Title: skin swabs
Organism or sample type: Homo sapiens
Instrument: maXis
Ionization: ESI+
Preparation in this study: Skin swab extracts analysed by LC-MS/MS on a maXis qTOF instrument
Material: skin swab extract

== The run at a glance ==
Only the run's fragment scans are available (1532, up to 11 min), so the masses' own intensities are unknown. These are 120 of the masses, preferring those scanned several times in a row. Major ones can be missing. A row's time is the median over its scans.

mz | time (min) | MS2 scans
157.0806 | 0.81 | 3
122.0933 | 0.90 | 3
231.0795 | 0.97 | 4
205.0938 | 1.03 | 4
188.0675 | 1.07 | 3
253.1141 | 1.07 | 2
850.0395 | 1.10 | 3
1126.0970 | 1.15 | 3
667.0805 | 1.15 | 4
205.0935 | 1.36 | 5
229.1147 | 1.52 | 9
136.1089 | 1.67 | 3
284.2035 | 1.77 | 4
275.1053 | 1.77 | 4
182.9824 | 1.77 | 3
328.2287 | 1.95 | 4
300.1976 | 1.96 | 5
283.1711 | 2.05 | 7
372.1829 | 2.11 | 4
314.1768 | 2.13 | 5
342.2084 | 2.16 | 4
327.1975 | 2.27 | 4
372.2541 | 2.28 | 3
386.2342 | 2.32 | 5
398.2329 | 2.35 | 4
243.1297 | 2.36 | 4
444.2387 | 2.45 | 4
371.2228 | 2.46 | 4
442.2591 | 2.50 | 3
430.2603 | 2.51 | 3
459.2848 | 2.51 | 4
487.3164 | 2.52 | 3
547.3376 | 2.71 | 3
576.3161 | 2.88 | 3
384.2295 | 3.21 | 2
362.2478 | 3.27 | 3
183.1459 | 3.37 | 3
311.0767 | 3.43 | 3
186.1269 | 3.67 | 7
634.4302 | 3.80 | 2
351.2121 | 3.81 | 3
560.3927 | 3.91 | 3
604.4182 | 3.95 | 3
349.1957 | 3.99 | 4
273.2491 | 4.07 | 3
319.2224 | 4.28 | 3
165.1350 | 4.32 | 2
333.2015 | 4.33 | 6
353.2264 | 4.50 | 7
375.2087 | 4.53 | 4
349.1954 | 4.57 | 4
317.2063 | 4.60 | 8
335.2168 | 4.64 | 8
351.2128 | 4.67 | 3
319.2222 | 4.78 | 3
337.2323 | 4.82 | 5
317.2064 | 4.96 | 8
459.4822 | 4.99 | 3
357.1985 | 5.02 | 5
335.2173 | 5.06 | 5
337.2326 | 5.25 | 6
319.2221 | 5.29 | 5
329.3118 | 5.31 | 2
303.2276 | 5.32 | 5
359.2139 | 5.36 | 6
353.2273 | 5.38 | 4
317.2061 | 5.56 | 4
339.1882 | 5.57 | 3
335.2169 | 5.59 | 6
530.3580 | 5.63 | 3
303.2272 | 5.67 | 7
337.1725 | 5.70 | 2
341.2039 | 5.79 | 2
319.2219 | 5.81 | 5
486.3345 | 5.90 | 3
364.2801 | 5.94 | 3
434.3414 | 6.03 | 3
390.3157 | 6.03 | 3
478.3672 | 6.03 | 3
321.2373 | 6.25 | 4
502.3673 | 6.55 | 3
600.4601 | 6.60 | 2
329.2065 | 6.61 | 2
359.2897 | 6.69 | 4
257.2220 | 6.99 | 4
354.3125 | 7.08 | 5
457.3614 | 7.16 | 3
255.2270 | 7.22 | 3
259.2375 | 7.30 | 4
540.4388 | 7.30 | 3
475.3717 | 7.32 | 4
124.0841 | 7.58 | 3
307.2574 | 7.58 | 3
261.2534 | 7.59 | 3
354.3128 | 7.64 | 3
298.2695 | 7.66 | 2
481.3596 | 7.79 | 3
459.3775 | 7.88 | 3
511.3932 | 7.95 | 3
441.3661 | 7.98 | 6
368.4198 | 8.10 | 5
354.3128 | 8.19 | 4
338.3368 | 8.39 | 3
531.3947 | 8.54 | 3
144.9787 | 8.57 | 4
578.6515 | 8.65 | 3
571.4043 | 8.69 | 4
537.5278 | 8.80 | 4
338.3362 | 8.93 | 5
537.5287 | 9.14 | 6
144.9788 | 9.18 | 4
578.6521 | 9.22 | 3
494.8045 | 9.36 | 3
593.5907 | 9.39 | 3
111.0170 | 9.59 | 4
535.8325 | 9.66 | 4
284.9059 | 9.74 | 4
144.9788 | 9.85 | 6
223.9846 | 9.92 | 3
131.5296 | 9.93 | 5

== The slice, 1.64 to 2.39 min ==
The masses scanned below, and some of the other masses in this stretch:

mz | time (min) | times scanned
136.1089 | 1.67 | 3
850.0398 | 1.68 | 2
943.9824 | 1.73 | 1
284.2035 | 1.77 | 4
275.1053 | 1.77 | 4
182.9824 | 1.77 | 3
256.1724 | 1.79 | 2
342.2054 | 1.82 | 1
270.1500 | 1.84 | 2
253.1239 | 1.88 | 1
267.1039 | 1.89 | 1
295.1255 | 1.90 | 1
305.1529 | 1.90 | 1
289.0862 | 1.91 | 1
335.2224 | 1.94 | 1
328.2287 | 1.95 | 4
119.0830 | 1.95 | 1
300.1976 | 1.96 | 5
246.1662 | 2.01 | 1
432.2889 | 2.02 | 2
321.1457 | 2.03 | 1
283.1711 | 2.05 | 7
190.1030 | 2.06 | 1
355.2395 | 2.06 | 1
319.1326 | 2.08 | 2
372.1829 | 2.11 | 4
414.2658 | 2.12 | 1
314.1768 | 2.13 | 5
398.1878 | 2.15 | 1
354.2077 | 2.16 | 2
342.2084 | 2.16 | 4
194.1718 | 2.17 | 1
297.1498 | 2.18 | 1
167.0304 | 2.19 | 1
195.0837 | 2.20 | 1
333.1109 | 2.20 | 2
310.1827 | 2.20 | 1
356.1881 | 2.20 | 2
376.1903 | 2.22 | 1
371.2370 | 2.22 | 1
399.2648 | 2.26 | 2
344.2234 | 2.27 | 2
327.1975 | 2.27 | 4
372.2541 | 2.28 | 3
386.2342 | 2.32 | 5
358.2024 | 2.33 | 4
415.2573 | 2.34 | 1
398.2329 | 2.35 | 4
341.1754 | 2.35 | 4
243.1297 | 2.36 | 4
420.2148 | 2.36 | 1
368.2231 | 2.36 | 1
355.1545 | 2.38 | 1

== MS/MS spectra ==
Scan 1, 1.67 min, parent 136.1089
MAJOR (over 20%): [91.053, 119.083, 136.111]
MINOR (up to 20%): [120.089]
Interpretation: Precursor loses NH3 to 119.083. Tentative formulas, best first: C7H15NNa+, score 0.11. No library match.

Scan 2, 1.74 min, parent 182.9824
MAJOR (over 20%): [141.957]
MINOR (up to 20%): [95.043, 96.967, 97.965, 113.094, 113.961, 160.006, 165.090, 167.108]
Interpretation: Likely inorganic or metal-containing ion. This scan alone may not settle the call.

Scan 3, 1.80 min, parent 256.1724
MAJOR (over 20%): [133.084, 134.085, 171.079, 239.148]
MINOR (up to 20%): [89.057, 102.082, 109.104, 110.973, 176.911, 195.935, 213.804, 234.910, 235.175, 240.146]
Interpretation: Likely pentaethylene glycol, OCCOCCOCCOCCOCCO (C10H22O6, [M+NH4]+). This scan alone may not settle the call.
Possible structures for C10H22O6 [M+NH4]+ (probability):
  pentaethylene glycol, OCCOCCOCCOCCOCCO: 0.76
  not listed: 0.24
Assigned peaks:
  240.146: C9H22NO6+ loss of CH4
  239.148: C10H23O6+ loss of NH3
  133.084: C6H13O3+ (piece *CCOCCOCCO)

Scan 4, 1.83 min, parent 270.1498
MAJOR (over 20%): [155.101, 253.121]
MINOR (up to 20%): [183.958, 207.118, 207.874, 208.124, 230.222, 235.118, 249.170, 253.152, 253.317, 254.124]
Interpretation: Tentative formulas, best first: C17H20NO2+, score 0.80. Top candidate: [M+H]+ of C17H19NO2. Assuming C17H20NO2+: assigned product ions: 253.121 C17H17O2+, 207.118 C16H15+. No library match.

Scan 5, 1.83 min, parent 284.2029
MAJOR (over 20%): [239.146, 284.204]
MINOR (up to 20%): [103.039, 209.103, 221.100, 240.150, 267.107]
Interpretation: C12H30NO6+; most likely C12H26O6 as [M+NH4]+. No structure assigned. Class: Organooxygen compounds. This scan alone may not settle the call.
Possible structures for C12H26O6 [M+NH4]+ (probability):
  3,6,9,12,15-Pentaoxaheptadecan-1-ol, CCOCCOCCOCCOCCOCCO: 0.44
  not listed: 0.56
Assigned peaks:
  284.204: C12H30NO6+ precursor
  239.146: C10H23O6+ loss of C2H7N
  103.039: C4H7O3+

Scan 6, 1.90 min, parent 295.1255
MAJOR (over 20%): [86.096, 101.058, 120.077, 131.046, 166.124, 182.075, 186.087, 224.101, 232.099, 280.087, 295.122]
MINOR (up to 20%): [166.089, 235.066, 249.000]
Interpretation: Low-mass fragments fit 166.124 C10H16NO+, 86.096 C5H12N+. Possible markers: 86.096 (leucine or isoleucine immonium). No confident formula. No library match.

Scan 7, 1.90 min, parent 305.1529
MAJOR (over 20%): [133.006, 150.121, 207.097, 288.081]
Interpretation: Best ion formula, uncertain: C12H26NaO7+. This ion alone may not settle the call.

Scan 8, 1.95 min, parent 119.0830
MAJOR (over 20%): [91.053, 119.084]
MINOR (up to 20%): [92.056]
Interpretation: Best ion formula, uncertain: C7H12Na+.

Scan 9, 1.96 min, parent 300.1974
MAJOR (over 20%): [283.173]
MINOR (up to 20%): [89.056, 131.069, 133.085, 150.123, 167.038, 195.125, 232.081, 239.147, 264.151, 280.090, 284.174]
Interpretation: Best ion formula, uncertain: C19H26NO2+. This scan alone may not settle the call.

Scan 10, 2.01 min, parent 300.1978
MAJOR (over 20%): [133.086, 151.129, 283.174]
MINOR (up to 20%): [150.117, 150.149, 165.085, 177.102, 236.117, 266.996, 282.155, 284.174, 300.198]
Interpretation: Likely Hexaethylene glycol, OCCOCCOCCOCCOCCOCCO (C12H26O7, [M+NH4]+). Class: Organooxygen compounds.
Possible structures for C12H26O7 [M+NH4]+ (probability):
  Hexaethylene glycol, OCCOCCOCCOCCOCCOCCO: 0.89
  not listed: 0.11
Assigned peaks:
  300.198: C12H30NO7+ precursor
  283.174: C12H27O7+ loss of NH3
  133.086: C6H13O3+ (piece *CCOCCOCCO)

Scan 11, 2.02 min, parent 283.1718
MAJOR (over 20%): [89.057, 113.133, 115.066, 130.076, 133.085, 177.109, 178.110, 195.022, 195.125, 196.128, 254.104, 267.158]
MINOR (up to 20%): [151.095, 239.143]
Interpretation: The ion is C12H27O7+. This scan alone may not settle the call. Some main peaks are unassigned, so the spectrum may be mixed.

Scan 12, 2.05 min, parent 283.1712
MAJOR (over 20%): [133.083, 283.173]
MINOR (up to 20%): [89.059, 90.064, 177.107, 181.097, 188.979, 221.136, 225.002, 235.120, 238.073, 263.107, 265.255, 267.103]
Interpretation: The ion is C12H27O7+. This scan alone may not settle the call.

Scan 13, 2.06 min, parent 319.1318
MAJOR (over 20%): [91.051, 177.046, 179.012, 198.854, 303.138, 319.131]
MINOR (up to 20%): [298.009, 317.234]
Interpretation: Best ion formula, uncertain: C19H20NaO3+. This ion alone may not settle the call.

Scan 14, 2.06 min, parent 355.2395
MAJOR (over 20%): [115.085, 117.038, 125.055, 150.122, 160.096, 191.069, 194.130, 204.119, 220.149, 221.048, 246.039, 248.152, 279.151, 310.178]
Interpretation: Low-mass fragments fit 150.122 C5H16N3O2+, 115.085 C5H11N2O+. No confident formula. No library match.

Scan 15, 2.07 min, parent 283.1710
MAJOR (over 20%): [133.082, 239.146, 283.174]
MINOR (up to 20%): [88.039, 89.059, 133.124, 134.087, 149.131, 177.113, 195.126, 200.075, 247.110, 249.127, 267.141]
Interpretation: Low-mass fragments fit 133.124 C7H17O2+, 89.059 C4H9O2+, 88.039 C3H6NO2+. Possible markers: 89.059 (polyethylene glycol unit). No confident formula. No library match.

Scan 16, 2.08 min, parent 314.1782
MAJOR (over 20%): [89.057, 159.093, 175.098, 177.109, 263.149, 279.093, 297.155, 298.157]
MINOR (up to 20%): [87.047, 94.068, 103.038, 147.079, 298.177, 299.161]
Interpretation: The ion is C12H28NO8+. This scan alone may not settle the call. Some main peaks are unassigned, so the spectrum may be mixed.

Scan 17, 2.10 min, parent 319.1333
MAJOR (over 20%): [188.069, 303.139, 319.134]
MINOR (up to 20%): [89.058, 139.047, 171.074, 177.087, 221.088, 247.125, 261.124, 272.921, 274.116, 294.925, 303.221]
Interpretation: Best ion formula, uncertain: C19H20NaO3+. This ion alone may not settle the call.

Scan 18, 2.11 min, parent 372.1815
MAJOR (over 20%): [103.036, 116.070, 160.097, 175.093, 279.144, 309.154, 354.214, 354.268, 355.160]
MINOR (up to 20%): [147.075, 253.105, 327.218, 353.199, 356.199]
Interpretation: Best ion formula, uncertain: C21H26NO5+.

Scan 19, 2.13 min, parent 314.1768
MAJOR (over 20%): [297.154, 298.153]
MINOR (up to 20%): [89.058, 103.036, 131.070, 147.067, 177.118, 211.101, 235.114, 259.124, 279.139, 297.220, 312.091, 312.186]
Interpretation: The ion is C19H24NO3+. This scan alone may not settle the call.

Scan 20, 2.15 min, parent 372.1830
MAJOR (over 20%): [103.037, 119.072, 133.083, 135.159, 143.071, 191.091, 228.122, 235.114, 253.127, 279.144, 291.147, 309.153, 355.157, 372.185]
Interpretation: Precursor loses NH3 to 355.157. Low-mass fragments fit 103.037 C4H7O3+. No confident formula. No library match.

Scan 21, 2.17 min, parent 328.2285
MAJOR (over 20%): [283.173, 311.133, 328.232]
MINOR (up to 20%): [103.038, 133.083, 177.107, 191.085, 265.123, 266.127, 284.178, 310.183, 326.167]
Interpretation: C14H34NO7+; most likely C14H30O7 as [M+NH4]+. No structure assigned. This scan alone may not settle the call.
Possible structures for C14H30O7 [M+NH4]+ (probability):
  CCOCCOCCOCCOCCOCCOCCO: 0.44
  not listed: 0.56
Assigned peaks:
  328.232: C14H34NO7+ precursor
  283.173: C12H27O7+ loss of C2H7N
  103.038: C4H7O3+

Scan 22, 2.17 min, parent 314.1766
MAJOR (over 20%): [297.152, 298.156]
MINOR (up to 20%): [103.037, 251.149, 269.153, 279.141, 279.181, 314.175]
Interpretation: The ion is C19H24NO3+. This scan alone may not settle the call.

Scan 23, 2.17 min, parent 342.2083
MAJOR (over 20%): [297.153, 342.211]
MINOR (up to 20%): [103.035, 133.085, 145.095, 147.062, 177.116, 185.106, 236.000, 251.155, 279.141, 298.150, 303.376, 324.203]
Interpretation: Tentative formulas, best first: C18H32NO3S+, score 0.22. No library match.

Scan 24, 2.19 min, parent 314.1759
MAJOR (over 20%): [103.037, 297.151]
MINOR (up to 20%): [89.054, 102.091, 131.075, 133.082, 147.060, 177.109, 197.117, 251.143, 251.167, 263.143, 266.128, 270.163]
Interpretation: The ion is C19H24NO3+. This scan alone may not settle the call.
Assigned peaks:
  297.151: C19H21O3+ loss of NH3
  251.143: C18H19O+ loss of CH5NO2
  197.117: C11H17O3+
  102.091: C5H12NO+

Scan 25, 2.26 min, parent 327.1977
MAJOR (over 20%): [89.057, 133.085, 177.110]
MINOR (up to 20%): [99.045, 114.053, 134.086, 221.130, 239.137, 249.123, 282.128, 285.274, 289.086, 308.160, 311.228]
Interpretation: The ion is C14H31O8+. This scan alone may not settle the call.

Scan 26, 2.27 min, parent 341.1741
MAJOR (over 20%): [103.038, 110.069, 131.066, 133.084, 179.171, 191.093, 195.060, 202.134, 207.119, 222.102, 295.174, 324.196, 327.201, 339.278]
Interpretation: Best ion formula, uncertain: C21H25O4+. This ion alone may not settle the call. Some main peaks are unassigned, so the spectrum may be mixed.

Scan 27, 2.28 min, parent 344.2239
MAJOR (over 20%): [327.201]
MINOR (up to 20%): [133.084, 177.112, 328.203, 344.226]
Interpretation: C14H30O8, seen as [M+NH4]+; assigned to heptaethylene glycol, OCCOCCOCCOCCOCCOCCOCCO. Class: Organooxygen compounds.
Possible structures for C14H30O8 [M+NH4]+ (probability):
  heptaethylene glycol, OCCOCCOCCOCCOCCOCCOCCO: 0.97
  not listed: 0.03
Assigned peaks:
  344.226: C14H34NO8+ precursor
  327.201: C14H31O8+ loss of NH3
  177.112: C8H17O4+ (piece *CCOCCOCCOCCO)
  133.084: C6H13O3+ (piece *CCOCCOCCO)

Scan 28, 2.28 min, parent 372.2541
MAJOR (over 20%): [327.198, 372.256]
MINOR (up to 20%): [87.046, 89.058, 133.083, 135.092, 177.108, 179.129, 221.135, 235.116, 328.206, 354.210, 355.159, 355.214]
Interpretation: Precursor loses C2H7N to 327.198. Low-mass fragments fit 87.046 C4H7O2+. No confident formula. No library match.

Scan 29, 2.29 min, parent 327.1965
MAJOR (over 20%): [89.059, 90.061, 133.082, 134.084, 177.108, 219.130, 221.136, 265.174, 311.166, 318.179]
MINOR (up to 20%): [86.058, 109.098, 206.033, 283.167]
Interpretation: Appears at about the same time as scan 27, and the two masses fit one molecule, C14H30O8, as [M+NH4]+ there and [M+H]+ here. Without that clue: Best ion formula, uncertain: C18H31O3S+. This scan alone may not settle the call.

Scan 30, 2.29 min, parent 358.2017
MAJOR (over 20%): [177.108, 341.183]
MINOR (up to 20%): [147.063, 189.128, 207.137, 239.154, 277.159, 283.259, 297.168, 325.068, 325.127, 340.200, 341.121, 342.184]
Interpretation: Best ion formula, uncertain: C21H28NO4+. This scan alone may not settle the call. Some main peaks are unassigned, so the spectrum may be mixed.

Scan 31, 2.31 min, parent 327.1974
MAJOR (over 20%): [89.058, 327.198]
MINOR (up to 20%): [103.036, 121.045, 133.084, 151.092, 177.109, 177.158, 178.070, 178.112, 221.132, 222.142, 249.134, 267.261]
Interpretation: Comes out with scan 27, and the two masses fit one molecule, C14H30O8, as [M+NH4]+ there and [M+H]+ here. Going by this scan only: Best ion formula, uncertain: C18H31O3S+.

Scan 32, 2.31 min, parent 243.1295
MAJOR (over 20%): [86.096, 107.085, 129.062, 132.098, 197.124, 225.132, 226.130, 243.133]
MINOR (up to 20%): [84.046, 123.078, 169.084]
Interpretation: Precursor loses CH2O2 to 197.124. Low-mass fragments fit 86.096 C5H12N+, 84.046 C4H6NO+. Possible markers: 86.096 (leucine or isoleucine immonium). No confident formula. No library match.

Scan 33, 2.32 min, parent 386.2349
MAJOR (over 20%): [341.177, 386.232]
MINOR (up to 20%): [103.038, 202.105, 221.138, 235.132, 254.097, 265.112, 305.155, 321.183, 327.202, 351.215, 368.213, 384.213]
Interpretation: Precursor loses C2H7N to 341.177. Low-mass fragments fit 103.038 C4H7O3+. No confident formula. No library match.

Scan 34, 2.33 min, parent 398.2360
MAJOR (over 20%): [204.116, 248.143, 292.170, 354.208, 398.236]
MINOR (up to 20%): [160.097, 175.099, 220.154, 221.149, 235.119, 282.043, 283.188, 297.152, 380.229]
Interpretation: C17H36NO9+; most likely C17H35NO9 as [M+H]+. No structure assigned. This scan alone may not settle the call.
Assigned peaks:
  398.236: C17H36NO9+ precursor
  380.229: C17H34NO8+ loss of H2O
  354.208: C15H32NO8+ loss of C2H4O
  297.152: C12H25O8+
  283.188: C16H27O4+
  235.119: C10H19O6+
  220.154: C10H22NO4+
  160.097: C7H14NO3+

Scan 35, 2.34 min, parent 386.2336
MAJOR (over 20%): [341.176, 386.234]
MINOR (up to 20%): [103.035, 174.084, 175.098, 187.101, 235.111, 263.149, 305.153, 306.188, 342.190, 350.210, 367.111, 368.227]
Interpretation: Precursor loses 2 H2O to 350.210, C2H7N to 341.176. No confident formula. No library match.

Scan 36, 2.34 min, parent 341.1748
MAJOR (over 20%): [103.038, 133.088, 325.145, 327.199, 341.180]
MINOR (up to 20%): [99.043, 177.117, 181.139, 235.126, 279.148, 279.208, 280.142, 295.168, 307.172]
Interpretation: Best ion formula, uncertain: C21H25O4+. This ion alone may not settle the call. Some main peaks are unassigned, so the spectrum may be mixed.

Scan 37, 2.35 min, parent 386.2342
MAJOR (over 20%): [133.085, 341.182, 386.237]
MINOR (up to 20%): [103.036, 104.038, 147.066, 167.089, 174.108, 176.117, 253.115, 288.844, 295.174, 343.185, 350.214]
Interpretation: Precursor loses 2 H2O to 350.214. No confident formula. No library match.

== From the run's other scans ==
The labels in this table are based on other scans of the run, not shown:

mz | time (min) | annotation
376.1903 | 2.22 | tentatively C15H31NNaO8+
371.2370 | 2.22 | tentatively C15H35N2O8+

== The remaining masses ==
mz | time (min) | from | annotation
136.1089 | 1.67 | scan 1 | no label
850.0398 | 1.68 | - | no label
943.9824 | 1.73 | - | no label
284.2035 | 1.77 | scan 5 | probably C12H26O6 [M+NH4]+
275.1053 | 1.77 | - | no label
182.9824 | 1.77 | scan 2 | probably an inorganic or metal-containing ion
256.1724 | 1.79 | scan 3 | likely pentaethylene glycol, C10H22O6 [M+NH4]+, usually a lab contaminant
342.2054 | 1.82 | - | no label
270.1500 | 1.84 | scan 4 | no label
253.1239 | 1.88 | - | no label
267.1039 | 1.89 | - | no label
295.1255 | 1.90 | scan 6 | no label
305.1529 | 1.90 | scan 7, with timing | probably [M+Na]+ of the molecule that gives 300.1976 (likely Hexaethylene glycol), usually a lab contaminant
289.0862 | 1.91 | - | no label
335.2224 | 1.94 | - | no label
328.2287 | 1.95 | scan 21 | probably C14H30O7 [M+NH4]+
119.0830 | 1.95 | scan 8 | tentatively C7H12Na+
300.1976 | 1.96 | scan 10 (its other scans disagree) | likely Hexaethylene glycol, C12H26O7 [M+NH4]+, usually a lab contaminant
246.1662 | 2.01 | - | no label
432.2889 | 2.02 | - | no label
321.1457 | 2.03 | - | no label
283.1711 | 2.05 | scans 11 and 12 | probably C12H27O7+ (the spectrum may be mixed), in a PEG-type series, so probably a contaminant
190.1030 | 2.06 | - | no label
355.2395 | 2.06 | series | probably a PEG-type polymer or detergent, in a series 44.026 Da apart in neutral mass
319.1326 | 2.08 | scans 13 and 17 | tentatively C19H20NaO3+
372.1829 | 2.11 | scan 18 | tentatively C21H26NO5+
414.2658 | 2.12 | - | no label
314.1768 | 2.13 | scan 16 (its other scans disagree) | probably C12H28NO8+ (the spectrum may be mixed)
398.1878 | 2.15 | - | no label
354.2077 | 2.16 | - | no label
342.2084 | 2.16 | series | probably a PEG-type polymer or detergent, in a series 44.026 Da apart in neutral mass
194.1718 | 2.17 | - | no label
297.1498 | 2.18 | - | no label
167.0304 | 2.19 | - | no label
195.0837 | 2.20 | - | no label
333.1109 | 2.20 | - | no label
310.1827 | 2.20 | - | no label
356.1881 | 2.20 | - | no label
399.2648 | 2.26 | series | probably a PEG-type polymer or detergent, in a series 44.026 Da apart in neutral mass
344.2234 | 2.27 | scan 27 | heptaethylene glycol, C14H30O8 [M+NH4]+, usually a lab contaminant
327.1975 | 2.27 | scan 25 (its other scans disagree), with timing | probably [M+H]+ of the molecule that gives 344.2234 (heptaethylene glycol), usually a lab contaminant
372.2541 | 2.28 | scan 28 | no label
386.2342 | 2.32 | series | probably a PEG-type polymer or detergent, in a series 44.026 Da apart in neutral mass
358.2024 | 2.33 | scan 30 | tentatively C21H28NO4+ (the spectrum may be mixed)
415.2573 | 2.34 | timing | probably [M+NH4]+ of the molecule that gives 398.2329 (C17H35NO9)
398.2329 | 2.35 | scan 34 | probably C17H35NO9 [M+H]+
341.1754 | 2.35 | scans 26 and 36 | tentatively C21H25O4+ (the spectrum may be mixed)
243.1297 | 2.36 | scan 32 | no label
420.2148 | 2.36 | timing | probably [M+Na]+ of the molecule that gives 398.2329 (C17H35NO9)
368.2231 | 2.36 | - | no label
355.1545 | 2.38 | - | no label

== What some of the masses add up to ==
- At 1.96 min, 2 masses probably come from one molecule, likely Hexaethylene glycol (C12H26O7), usually a lab contaminant: 300.1976 [M+NH4]+ and 305.1529 [M+Na]+.
- At 2.27 min, 2 masses probably come from one molecule, heptaethylene glycol (C14H30O8), usually a lab contaminant: 344.2234 [M+NH4]+ and 327.1975 [M+H]+.
- At 2.35 min, 3 masses probably come from one molecule, C17H35NO9: 398.2329 [M+H]+, 420.2148 [M+Na]+ and 415.2573 [M+NH4]+.